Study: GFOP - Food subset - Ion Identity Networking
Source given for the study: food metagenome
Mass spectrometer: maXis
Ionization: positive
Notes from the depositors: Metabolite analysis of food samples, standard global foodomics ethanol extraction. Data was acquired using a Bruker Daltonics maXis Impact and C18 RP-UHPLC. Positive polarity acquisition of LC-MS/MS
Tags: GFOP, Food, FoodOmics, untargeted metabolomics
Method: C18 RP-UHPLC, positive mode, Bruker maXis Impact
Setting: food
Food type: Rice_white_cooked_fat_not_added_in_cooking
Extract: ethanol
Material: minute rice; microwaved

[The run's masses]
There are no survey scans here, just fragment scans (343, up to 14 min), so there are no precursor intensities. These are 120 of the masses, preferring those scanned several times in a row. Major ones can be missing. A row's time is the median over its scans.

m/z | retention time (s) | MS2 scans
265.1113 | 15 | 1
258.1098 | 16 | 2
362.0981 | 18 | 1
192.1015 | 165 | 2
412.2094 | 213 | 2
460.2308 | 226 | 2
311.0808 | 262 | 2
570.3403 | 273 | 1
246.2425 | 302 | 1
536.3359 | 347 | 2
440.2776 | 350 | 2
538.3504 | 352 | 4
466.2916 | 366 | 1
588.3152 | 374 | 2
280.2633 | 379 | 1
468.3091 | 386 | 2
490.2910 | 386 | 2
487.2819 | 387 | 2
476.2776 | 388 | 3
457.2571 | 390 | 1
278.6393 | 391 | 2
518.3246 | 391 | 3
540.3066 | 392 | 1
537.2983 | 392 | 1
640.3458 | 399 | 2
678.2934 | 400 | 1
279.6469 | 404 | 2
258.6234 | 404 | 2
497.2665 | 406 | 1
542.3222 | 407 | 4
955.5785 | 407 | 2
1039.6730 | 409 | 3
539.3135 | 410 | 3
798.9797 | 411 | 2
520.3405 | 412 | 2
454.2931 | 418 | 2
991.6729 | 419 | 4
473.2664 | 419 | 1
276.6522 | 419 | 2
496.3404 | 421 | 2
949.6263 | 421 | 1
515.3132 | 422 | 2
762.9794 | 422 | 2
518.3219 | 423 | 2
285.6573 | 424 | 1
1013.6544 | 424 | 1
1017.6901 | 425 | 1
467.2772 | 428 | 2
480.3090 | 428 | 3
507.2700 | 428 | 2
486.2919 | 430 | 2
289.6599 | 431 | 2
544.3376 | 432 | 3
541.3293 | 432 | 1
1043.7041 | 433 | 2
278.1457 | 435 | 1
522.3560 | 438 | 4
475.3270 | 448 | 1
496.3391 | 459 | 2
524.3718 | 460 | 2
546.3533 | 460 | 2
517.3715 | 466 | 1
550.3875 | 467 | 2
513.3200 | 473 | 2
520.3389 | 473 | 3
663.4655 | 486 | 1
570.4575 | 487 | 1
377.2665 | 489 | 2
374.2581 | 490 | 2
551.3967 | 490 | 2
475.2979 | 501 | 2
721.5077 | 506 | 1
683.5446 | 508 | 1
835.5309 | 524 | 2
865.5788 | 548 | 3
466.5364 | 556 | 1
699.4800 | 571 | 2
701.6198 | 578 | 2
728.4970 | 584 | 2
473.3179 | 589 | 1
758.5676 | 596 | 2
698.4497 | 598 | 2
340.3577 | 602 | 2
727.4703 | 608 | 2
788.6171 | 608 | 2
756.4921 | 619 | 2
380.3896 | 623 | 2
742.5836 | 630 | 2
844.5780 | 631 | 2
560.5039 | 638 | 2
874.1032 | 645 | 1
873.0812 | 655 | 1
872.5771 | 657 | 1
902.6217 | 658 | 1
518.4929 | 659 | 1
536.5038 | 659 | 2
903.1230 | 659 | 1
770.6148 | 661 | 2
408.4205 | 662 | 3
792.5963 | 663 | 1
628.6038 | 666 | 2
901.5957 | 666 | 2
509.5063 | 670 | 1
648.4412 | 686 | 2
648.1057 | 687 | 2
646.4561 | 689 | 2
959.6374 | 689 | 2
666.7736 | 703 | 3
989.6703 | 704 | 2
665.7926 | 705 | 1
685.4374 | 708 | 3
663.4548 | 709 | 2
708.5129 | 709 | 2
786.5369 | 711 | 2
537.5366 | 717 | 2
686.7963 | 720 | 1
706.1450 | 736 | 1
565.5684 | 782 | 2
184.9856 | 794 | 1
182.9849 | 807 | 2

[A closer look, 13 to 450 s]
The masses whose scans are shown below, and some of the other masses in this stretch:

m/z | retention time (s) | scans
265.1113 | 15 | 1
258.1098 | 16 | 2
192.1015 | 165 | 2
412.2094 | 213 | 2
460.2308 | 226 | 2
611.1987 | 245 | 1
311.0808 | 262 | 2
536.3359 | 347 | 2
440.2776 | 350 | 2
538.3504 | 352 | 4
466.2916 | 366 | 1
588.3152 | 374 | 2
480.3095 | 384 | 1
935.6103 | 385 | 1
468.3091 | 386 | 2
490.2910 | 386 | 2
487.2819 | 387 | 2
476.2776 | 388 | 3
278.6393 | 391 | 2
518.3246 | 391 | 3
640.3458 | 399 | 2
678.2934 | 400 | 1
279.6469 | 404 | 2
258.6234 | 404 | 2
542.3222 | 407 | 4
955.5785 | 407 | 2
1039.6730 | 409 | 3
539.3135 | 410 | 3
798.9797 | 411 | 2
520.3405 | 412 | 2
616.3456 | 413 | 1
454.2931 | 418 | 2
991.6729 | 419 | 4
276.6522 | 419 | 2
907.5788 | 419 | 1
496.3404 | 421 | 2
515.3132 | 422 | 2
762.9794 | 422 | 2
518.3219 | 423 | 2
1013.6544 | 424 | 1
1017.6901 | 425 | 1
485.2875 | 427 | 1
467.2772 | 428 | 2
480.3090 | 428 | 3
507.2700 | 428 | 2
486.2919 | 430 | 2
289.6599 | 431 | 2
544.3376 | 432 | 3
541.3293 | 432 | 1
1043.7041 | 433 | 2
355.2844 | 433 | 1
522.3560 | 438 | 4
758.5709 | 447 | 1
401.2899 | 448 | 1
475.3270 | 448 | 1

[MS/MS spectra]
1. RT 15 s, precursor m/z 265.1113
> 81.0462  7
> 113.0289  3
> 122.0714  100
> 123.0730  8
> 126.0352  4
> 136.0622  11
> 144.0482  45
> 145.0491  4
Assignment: [M]+, C12H17N4OS, Cc1ncc(C[n+]2csc(CCO)c2C)c(=N)[nH]1, Thiamine [level 2]. Class: Organoheterocyclic compounds > Diazines.
Peaks: 144.0482 C6H10NOS+; 122.0714 C6H8N3+

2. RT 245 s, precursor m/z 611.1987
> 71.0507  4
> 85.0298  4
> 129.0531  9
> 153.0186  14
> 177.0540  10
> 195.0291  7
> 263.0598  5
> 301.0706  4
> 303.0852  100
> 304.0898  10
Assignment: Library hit: Hesperidin; C28H34O15; [M+H]+; COc1ccc(C2CC(=O)c3c(O)cc(OC4OC(COC5OC(C)C(O)C(O)C5O)C(O)C(O)C4O)cc3O2)cc1O. Ambiguous: Neohesperidin (COc1ccc(C2CC(=O)c3c(O)cc(OC4OC(CO)C(O)C(O)C4OC4OC(C)C(O)C(O)C4O)cc3O2)cc1O) fits too. Belongs to Flavonoids.
Peaks: 301.0706 C16H13O6+; 195.0291 C9H7O5+; 177.0540 C10H9O3+; 153.0186 C7H5O4+

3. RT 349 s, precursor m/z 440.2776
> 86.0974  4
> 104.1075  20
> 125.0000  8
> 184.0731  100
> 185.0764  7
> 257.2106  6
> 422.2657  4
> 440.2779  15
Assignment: LPC 12:0, C20H42NO7P, [M+H]+; lysophosphatidylcholine by its class-specific fragments.
Peaks: 440.2779 C20H43NO7P+ precursor; 257.2106 C15H29O3+; 125.0000 C2H6O4P+; 104.1075 C5H14NO+

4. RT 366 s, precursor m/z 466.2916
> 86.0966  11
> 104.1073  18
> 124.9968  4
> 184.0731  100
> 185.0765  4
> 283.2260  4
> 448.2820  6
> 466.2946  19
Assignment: lysophosphatidylcholine; LPC 14:1; C22H44NO7P; [M+H]+.
Peaks: 466.2946 C22H45NO7P+ precursor; 448.2820 C22H43NO6P+; 104.1073 C5H14NO+; 86.0966 C5H12N+

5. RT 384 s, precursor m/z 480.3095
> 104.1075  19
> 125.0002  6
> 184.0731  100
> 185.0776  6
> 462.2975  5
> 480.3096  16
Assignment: [M+H]+ of LPC 15:1, C23H46NO7P (rule-based lipid annotation).
Peaks: 480.3096 C23H47NO7P+ precursor; 462.2975 C23H45NO6P+; 125.0002 C2H6O4P+; 104.1075 C5H14NO+

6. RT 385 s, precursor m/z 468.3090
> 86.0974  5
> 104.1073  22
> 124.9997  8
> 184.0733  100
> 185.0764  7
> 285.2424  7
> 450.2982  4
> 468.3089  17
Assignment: Level 3: LPC 14:0 | C22H46NO7P | [M+H]+.
Peaks: 468.3089 C22H47NO7P+ precursor; 450.2982 C22H45NO6P+; 285.2424 C17H33O3+; 124.9997 C2H6O4P+; 104.1073 C5H14NO+; 86.0974 C5H12N+

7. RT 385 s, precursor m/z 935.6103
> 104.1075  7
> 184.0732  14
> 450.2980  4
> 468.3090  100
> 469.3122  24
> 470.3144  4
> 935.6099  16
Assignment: Comes out with scan 6, and together they fit one molecule, C22H46NO7P, as [M+H]+ there and [2M+H]+ here. That would make the ion C44H93N2O14P2+.
Peaks: 935.6099 C44H93N2O14P2+ precursor; 468.3090 C22H47NO7P+; 450.2980 C22H45NO6P+; 104.1075 C5H14NO+

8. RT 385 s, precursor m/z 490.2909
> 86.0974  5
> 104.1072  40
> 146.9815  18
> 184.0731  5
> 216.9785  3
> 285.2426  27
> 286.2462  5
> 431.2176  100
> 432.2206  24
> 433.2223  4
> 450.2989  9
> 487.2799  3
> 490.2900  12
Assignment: Appears at about the same time as scan 6, and the two masses fit one molecule, C22H46NO7P, as [M+H]+ there and [M+Na]+ here. [M+Na]+ of C22H46NO7P. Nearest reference: LPC 14:0; the fit is partial. (lysophosphatidylcholine).
Peaks: 490.2900 C22H46NNaO7P+ precursor; 431.2176 C19H37NaO7P+; 285.2426 C17H33O3+; 146.9815 C2H5NaO4P+; 104.1072 C5H14NO+; 86.0974 C5H12N+

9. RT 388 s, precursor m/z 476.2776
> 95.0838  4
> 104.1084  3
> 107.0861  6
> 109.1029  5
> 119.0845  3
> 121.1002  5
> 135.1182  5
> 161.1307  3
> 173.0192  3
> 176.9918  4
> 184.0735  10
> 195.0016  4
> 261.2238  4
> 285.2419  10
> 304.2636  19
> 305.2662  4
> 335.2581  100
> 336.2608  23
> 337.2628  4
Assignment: Ion formula C23H43NO7P+; adduct and structure open. (p = 1.00). Likely class: Glycerophospholipids.
Peaks: 335.2581 C21H35O3+; 304.2636 C20H34NO+; 285.2419 C17H33O3+; 107.0861 C8H11+

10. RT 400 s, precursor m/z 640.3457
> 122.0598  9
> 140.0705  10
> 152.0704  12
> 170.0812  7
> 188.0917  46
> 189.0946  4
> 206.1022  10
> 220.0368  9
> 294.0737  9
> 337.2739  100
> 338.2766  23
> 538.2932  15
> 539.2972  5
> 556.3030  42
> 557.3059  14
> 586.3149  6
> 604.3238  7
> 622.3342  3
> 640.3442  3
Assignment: Likely formula C29H54NO12P ([M+H]+, ion C29H55NO12P+). (p = 0.98). Likely class: Glycerophospholipids.
Peaks: 640.3442 C29H55NO12P+ precursor; 604.3238 C29H51NO10P+; 586.3149 C29H49NO9P+; 556.3030 C28H47NO8P+; 538.2932 C28H45NO7P+; 337.2739 C21H37O3+; 294.0737 C10H17NO7P+; 220.0368 C7H11NO5P+; 206.1022 C8H16NO5+; 188.0917 C8H14NO4+; 170.0812 C8H12NO3+; 152.0704 C8H10NO2+; 140.0705 C7H10NO2+; 122.0598 C7H8NO+
Possible structures for C29H54NO12P [M+H]+ (probability): CCCCCC=CCC=CCCCCCCCC(=O)OCC(O)COP(=O)(O)OCCNCC1(O)OCC(O)C(O)C1O (0.44); CCCCCC=CCC=CCCCCCCCC(=O)OC(CO)COP(=O)(O)OCCNCC1(O)OCC(O)C(O)C1O (0.27); Hexosyl LPE 18:2, CCCCCC=CCC=CCCCCCCCC(=O)OC(CO)COP(=O)(O)OCCNC1OC(CO)C(O)C(O)C1O (0.06); not listed (0.23)

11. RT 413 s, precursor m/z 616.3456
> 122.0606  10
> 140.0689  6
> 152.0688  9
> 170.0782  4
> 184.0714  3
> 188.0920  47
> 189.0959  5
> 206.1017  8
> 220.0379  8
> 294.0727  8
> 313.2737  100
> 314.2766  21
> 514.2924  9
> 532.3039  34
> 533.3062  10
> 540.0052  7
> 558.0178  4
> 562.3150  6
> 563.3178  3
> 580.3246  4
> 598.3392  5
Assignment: Likely formula C27H54NO12P ([M+H]+, ion C27H55NO12P+). (p = 0.91). Likely class: Glycerophospholipids.
Peaks: 580.3246 C27H51NO10P+; 562.3150 C27H49NO9P+; 532.3039 C26H47NO8P+; 514.2924 C26H45NO7P+; 313.2737 C19H37O3+; 220.0379 C7H11NO5P+; 188.0920 C8H14NO4+; 122.0606 C7H8NO+
Possible structures for C27H54NO12P [M+H]+ (probability): CCCCCCCCCCCCCCCC(=O)OCC(O)COP(=O)(O)OCCNCC1(O)OCC(O)C(O)C1O (0.41); CCCCCCCCCCCCCCCC(=O)OC(CO)COP(=O)(O)OCCNCC1(O)OCC(O)C(O)C1O (0.13); not listed (0.46)

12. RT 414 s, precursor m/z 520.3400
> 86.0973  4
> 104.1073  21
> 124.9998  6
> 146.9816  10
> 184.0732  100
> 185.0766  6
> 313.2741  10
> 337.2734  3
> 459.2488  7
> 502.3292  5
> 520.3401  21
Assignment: Ion formula C26H51NO7P+; adduct and structure open. (p = 1.00). Likely class: Glycerophospholipids.
Peaks: 520.3401 C26H51NO7P+ precursor; 502.3292 C26H49NO6P+; 313.2741 C19H37O3+; 124.9998 C2H6O4P+; 104.1073 C5H14NO+; 86.0973 C5H12N+

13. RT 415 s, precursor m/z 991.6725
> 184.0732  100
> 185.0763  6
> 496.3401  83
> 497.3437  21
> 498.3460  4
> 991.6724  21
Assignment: Ion formula C48H101N2O14P2+; adduct and structure open. (p = 0.98). Likely class: Glycerophospholipids.
Peaks: 991.6724 C48H101N2O14P2+ precursor; 496.3401 C24H51NO7P+

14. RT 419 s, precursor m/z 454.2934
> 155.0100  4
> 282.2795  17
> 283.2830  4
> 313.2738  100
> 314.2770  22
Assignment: lysophosphatidylethanolamine; LPE 16:0; C21H44NO7P; [M+H]+.
Peaks: 313.2738 C19H37O3+; 282.2795 C18H36NO+; 155.0100 C3H8O5P+

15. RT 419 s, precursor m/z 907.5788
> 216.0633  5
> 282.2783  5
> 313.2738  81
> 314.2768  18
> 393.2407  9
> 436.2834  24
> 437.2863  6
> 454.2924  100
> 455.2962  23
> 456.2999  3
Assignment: Comes out with scan 14, and together they fit one molecule, C21H44NO7P, as [M+H]+ there and [2M+H]+ here. The ion is then C42H89N2O14P2+.
Peaks: 436.2834 C21H43NO6P+; 313.2738 C19H37O3+; 216.0633 C5H15NO6P+

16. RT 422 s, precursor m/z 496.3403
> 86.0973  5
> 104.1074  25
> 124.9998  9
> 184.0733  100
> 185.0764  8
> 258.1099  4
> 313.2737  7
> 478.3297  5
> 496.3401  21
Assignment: Level 3: LPC 16:0 | C24H50NO7P | [M+H]+.
Peaks: 496.3401 C24H51NO7P+ precursor; 478.3297 C24H49NO6P+; 313.2737 C19H37O3+; 124.9998 C2H6O4P+; 104.1074 C5H14NO+; 86.0973 C5H12N+

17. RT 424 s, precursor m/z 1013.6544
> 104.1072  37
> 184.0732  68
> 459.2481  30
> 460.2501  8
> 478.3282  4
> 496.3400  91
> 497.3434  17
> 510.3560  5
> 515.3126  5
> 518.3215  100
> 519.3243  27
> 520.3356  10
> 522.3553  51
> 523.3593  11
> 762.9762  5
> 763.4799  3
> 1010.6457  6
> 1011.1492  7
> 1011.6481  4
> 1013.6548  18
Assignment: Elutes with scan 16, and together they fit one molecule, C24H50NO7P, as [M+H]+ there and [2M+Na]+ here. So this ion is probably C48H100N2NaO14P2+.
Peaks: 104.1072 C5H14NO+

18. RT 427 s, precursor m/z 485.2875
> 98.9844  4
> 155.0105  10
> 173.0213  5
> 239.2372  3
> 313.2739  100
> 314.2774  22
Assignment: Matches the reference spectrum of LPG 16:0: C22H45O9P, ion [M+H]+. Belongs to lysophosphatidylglycerol.
Peaks: 313.2739 C19H37O3+; 239.2372 C16H31O+; 173.0213 C3H10O6P+; 155.0105 C3H8O5P+

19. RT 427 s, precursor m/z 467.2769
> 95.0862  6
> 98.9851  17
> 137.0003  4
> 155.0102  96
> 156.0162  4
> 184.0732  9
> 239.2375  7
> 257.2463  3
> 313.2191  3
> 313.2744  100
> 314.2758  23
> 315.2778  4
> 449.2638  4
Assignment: Comes out with scan 18, and together they fit one molecule, C22H45O9P, as [M+H]+ there and [M+H-H2O]+ here. The ion is then C22H44O8P+.
Peaks: 313.2744 C19H37O3+; 239.2375 C16H31O+; 155.0102 C3H8O5P+; 137.0003 C3H6O4P+; 98.9851 H4O4P+; 95.0862 C7H11+

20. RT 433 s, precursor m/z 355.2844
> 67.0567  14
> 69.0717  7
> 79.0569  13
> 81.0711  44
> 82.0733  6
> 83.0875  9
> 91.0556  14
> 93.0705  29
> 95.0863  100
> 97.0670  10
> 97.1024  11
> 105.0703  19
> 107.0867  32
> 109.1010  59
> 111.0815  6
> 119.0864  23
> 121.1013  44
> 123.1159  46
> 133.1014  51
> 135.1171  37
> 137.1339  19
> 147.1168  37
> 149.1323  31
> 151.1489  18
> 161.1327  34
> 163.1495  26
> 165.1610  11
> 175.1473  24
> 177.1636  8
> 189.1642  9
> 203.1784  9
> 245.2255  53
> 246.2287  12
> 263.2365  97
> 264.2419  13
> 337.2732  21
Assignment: Ion formula C21H39O4+; adduct and structure open. Possibly formed in the source. (p = 1.00).
Peaks: 337.2732 C21H37O3+; 263.2365 C18H31O+; 189.1642 C14H21+; 177.1636 C13H21+; 161.1327 C12H17+; 151.1489 C11H19+; 149.1323 C11H17+; 147.1168 C11H15+; 135.1171 C10H15+; 133.1014 C10H13+; 121.1013 C9H13+; 119.0864 C9H11+; 111.0815 C7H11O+; 109.1010 C8H13+; 107.0867 C8H11+; 105.0703 C8H9+; 97.1024 C7H13+; 95.0863 C7H11+; 93.0705 C7H9+

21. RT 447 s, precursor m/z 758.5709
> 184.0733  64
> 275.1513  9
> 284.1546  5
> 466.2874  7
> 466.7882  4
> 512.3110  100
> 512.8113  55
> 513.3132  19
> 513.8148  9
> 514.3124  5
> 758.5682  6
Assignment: Lipid: PC 34:2 (C42H80NO8P, [M+H]+).

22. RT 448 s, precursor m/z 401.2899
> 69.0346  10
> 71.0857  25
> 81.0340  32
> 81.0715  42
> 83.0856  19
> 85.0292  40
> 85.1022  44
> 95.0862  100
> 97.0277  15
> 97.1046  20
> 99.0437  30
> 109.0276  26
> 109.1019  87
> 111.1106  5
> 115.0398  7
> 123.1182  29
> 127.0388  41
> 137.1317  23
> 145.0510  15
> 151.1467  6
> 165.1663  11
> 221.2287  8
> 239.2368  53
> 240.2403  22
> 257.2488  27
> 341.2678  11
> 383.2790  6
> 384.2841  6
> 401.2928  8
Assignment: Ion formula C22H41O6+; adduct and structure open. (p = 1.00).
Peaks: 401.2928 C22H41O6+ precursor; 383.2790 C22H39O5+; 341.2678 C20H37O4+; 257.2488 C16H33O2+; 239.2368 C16H31O+; 127.0388 C6H7O3+; 115.0398 C5H7O3+; 109.1019 C8H13+; 99.0437 C5H7O2+; 97.0277 C5H5O2+; 95.0862 C7H11+; 85.1022 C6H13+; 85.0292 C4H5O2+; 83.0856 C6H11+; 81.0340 C5H5O+; 71.0857 C5H11+; 69.0346 C4H5O+

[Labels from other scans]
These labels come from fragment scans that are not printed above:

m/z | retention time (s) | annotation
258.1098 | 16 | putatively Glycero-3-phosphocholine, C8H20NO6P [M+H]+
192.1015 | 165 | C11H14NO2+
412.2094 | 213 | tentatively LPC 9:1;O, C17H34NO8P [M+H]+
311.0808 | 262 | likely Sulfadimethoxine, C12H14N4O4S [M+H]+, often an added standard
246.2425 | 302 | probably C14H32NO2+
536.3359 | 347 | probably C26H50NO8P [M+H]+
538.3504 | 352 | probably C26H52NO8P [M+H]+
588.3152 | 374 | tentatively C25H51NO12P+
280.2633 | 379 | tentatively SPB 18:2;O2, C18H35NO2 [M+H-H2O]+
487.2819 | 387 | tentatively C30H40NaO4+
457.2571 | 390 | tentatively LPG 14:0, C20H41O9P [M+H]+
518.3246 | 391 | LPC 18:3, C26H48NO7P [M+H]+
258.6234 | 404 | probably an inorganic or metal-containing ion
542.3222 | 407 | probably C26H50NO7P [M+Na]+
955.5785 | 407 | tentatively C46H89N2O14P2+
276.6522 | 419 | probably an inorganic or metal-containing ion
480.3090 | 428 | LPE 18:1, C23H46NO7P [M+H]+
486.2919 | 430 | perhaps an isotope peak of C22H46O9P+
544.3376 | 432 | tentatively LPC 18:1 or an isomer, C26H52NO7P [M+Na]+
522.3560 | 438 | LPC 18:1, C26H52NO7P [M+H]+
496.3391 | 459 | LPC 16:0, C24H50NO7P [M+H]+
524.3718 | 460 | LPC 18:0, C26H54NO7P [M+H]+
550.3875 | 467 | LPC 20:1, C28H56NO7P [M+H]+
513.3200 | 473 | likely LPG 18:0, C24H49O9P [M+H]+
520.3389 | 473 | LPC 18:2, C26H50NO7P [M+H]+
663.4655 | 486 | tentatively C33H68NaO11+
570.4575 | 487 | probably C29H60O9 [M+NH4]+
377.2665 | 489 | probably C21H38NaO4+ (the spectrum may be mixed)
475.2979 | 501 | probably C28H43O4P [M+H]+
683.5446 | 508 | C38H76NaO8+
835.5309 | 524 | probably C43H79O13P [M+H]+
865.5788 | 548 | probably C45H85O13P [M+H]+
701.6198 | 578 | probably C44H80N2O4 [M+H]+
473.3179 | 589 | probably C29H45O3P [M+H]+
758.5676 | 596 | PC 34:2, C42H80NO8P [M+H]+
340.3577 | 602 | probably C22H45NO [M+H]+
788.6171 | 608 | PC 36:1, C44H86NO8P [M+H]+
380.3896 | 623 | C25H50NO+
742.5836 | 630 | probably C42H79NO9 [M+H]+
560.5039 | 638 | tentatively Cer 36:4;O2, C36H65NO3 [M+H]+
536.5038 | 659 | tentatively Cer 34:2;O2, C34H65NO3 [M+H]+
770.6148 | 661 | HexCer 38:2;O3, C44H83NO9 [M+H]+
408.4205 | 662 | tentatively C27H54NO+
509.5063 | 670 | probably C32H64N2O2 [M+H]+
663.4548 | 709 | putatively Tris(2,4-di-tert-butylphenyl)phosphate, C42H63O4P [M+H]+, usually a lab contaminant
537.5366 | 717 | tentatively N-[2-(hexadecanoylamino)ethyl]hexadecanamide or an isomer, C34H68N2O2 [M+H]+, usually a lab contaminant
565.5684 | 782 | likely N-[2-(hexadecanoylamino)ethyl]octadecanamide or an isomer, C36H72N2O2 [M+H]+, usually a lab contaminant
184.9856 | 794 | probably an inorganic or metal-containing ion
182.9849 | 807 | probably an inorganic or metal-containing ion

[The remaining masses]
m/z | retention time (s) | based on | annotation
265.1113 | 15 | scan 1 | putatively Thiamine, C12H17N4OS [M]+
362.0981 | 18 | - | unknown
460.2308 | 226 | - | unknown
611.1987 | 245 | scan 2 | putatively Hesperidin or an isomer, C28H34O15 [M+H]+
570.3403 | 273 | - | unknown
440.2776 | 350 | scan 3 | LPC 12:0, C20H42NO7P [M+H]+
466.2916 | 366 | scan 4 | LPC 14:1, C22H44NO7P [M+H]+
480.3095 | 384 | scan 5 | LPC 15:1, C23H46NO7P [M+H]+
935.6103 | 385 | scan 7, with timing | probably [2M+H]+ of the molecule that gives 468.3091 (LPC 14:0)
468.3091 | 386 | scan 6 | LPC 14:0, C22H46NO7P [M+H]+
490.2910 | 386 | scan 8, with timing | probably [M+Na]+ of the molecule that gives 468.3091 (LPC 14:0)
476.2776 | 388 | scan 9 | C23H43NO7P+
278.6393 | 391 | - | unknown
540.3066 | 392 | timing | probably [M+Na]+ of the molecule that gives 518.3246 (LPC 18:3)
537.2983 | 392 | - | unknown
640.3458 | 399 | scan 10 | probably C29H54NO12P [M+H]+
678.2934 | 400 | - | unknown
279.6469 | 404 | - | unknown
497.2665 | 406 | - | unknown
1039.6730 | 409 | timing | probably [2M+H]+ of the molecule that gives 542.3222 (C26H50NO7P)
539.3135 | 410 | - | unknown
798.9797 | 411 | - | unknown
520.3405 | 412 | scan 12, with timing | probably [M+H]+ of the molecule that gives 542.3222 (C26H50NO7P)
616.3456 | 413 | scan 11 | probably C27H54NO12P [M+H]+
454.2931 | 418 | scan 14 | LPE 16:0, C21H44NO7P [M+H]+
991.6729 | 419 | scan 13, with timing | probably [2M+H]+ of the molecule that gives 496.3404 (LPC 16:0)
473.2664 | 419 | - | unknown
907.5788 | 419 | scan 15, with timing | probably [2M+H]+ of the molecule that gives 454.2931 (LPE 16:0)
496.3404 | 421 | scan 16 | LPC 16:0, C24H50NO7P [M+H]+
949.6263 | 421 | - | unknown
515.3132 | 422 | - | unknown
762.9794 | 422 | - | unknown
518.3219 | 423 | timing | probably [M+Na]+ of the molecule that gives 496.3404 (LPC 16:0)
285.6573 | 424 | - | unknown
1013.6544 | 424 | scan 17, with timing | probably [2M+Na]+ of the molecule that gives 496.3404 (LPC 16:0)
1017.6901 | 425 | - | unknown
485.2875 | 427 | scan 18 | putatively LPG 16:0, C22H45O9P [M+H]+
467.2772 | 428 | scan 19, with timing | probably [M+H-H2O]+ of the molecule that gives 485.2875 (putatively LPG 16:0)
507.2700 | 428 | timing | probably [M+Na]+ of the molecule that gives 485.2875 (putatively LPG 16:0)
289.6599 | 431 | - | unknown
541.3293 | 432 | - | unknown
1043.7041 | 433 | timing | probably [2M+H]+ of the molecule that gives 544.3376 (tentatively LPC 18:1 or an isomer)
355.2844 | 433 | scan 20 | C21H39O4+
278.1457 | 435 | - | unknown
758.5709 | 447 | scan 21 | PC 34:2, C42H80NO8P [M+H]+
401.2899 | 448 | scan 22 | C22H41O6+
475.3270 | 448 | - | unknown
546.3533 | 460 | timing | probably [M+Na]+ of the molecule that gives 524.3718 (LPC 18:0)
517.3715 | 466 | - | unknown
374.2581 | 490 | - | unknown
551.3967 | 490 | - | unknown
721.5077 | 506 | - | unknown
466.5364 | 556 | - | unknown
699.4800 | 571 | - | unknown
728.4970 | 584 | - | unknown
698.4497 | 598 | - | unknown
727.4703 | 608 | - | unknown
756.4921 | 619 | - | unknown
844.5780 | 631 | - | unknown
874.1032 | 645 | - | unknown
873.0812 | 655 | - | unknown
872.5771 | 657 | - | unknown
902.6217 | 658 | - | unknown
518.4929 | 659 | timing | probably [M+H-H2O]+ of the molecule that gives 536.5038 (tentatively Cer 34:2;O2)
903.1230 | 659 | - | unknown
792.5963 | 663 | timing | probably [M+Na]+ of the molecule that gives 770.6148 (HexCer 38:2;O3)
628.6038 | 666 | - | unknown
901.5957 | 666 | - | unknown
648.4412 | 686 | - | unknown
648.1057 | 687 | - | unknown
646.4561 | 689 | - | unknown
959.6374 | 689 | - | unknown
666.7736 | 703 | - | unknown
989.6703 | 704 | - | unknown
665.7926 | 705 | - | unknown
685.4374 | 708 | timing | probably [M+Na]+ of the molecule that gives 663.4548 (putatively Tris(2,4-di-tert-butylphenyl)phosphate), usually a lab contaminant
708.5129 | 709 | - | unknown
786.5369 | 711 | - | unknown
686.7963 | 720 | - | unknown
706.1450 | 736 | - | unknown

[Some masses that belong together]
- At 386 s, 3 masses probably come from one molecule, LPC 14:0 (C22H46NO7P): 468.3091 [M+H]+, 490.2910 [M+Na]+ and 935.6103 [2M+H]+.
- At 391 s, 2 masses probably come from one molecule, LPC 18:3 (C26H48NO7P): 518.3246 [M+H]+ and 540.3066 [M+Na]+.
- At 407 s, 3 masses probably come from one molecule, C26H50NO7P: 542.3222 [M+Na]+, 520.3405 [M+H]+ and 1039.6730 [2M+H]+.
- At 418 s, 2 masses probably come from one molecule, LPE 16:0 (C21H44NO7P): 454.2931 [M+H]+ and 907.5788 [2M+H]+.
- At 421 s, 4 masses probably come from one molecule, LPC 16:0 (C24H50NO7P): 496.3404 [M+H]+, 518.3219 [M+Na]+, 991.6729 [2M+H]+ and 1013.6544 [2M+Na]+.
- At 427 s, 3 masses probably come from one molecule, putatively LPG 16:0 (C22H45O9P): 485.2875 [M+H]+, 507.2700 [M+Na]+ and 467.2772 [M+H-H2O]+.
- At 432 s, 2 masses probably come from one molecule, tentatively LPC 18:1 or an isomer (C26H52NO7P): 544.3376 [M+Na]+ and 1043.7041 [2M+H]+.
- At 460 s, 2 masses probably come from one molecule, LPC 18:0 (C26H54NO7P): 524.3718 [M+H]+ and 546.3533 [M+Na]+.
- At 659 s, 2 masses probably come from one molecule, tentatively Cer 34:2;O2 (C34H65NO3): 536.5038 [M+H]+ and 518.4929 [M+H-H2O]+.
- At 661 s, 2 masses probably come from one molecule, HexCer 38:2;O3 (C44H83NO9): 770.6148 [M+H]+ and 792.5963 [M+Na]+.
- At 709 s, 2 masses probably come from one molecule, putatively Tris(2,4-di-tert-butylphenyl)phosphate (C42H63O4P), usually a lab contaminant: 663.4548 [M+H]+ and 685.4374 [M+Na]+.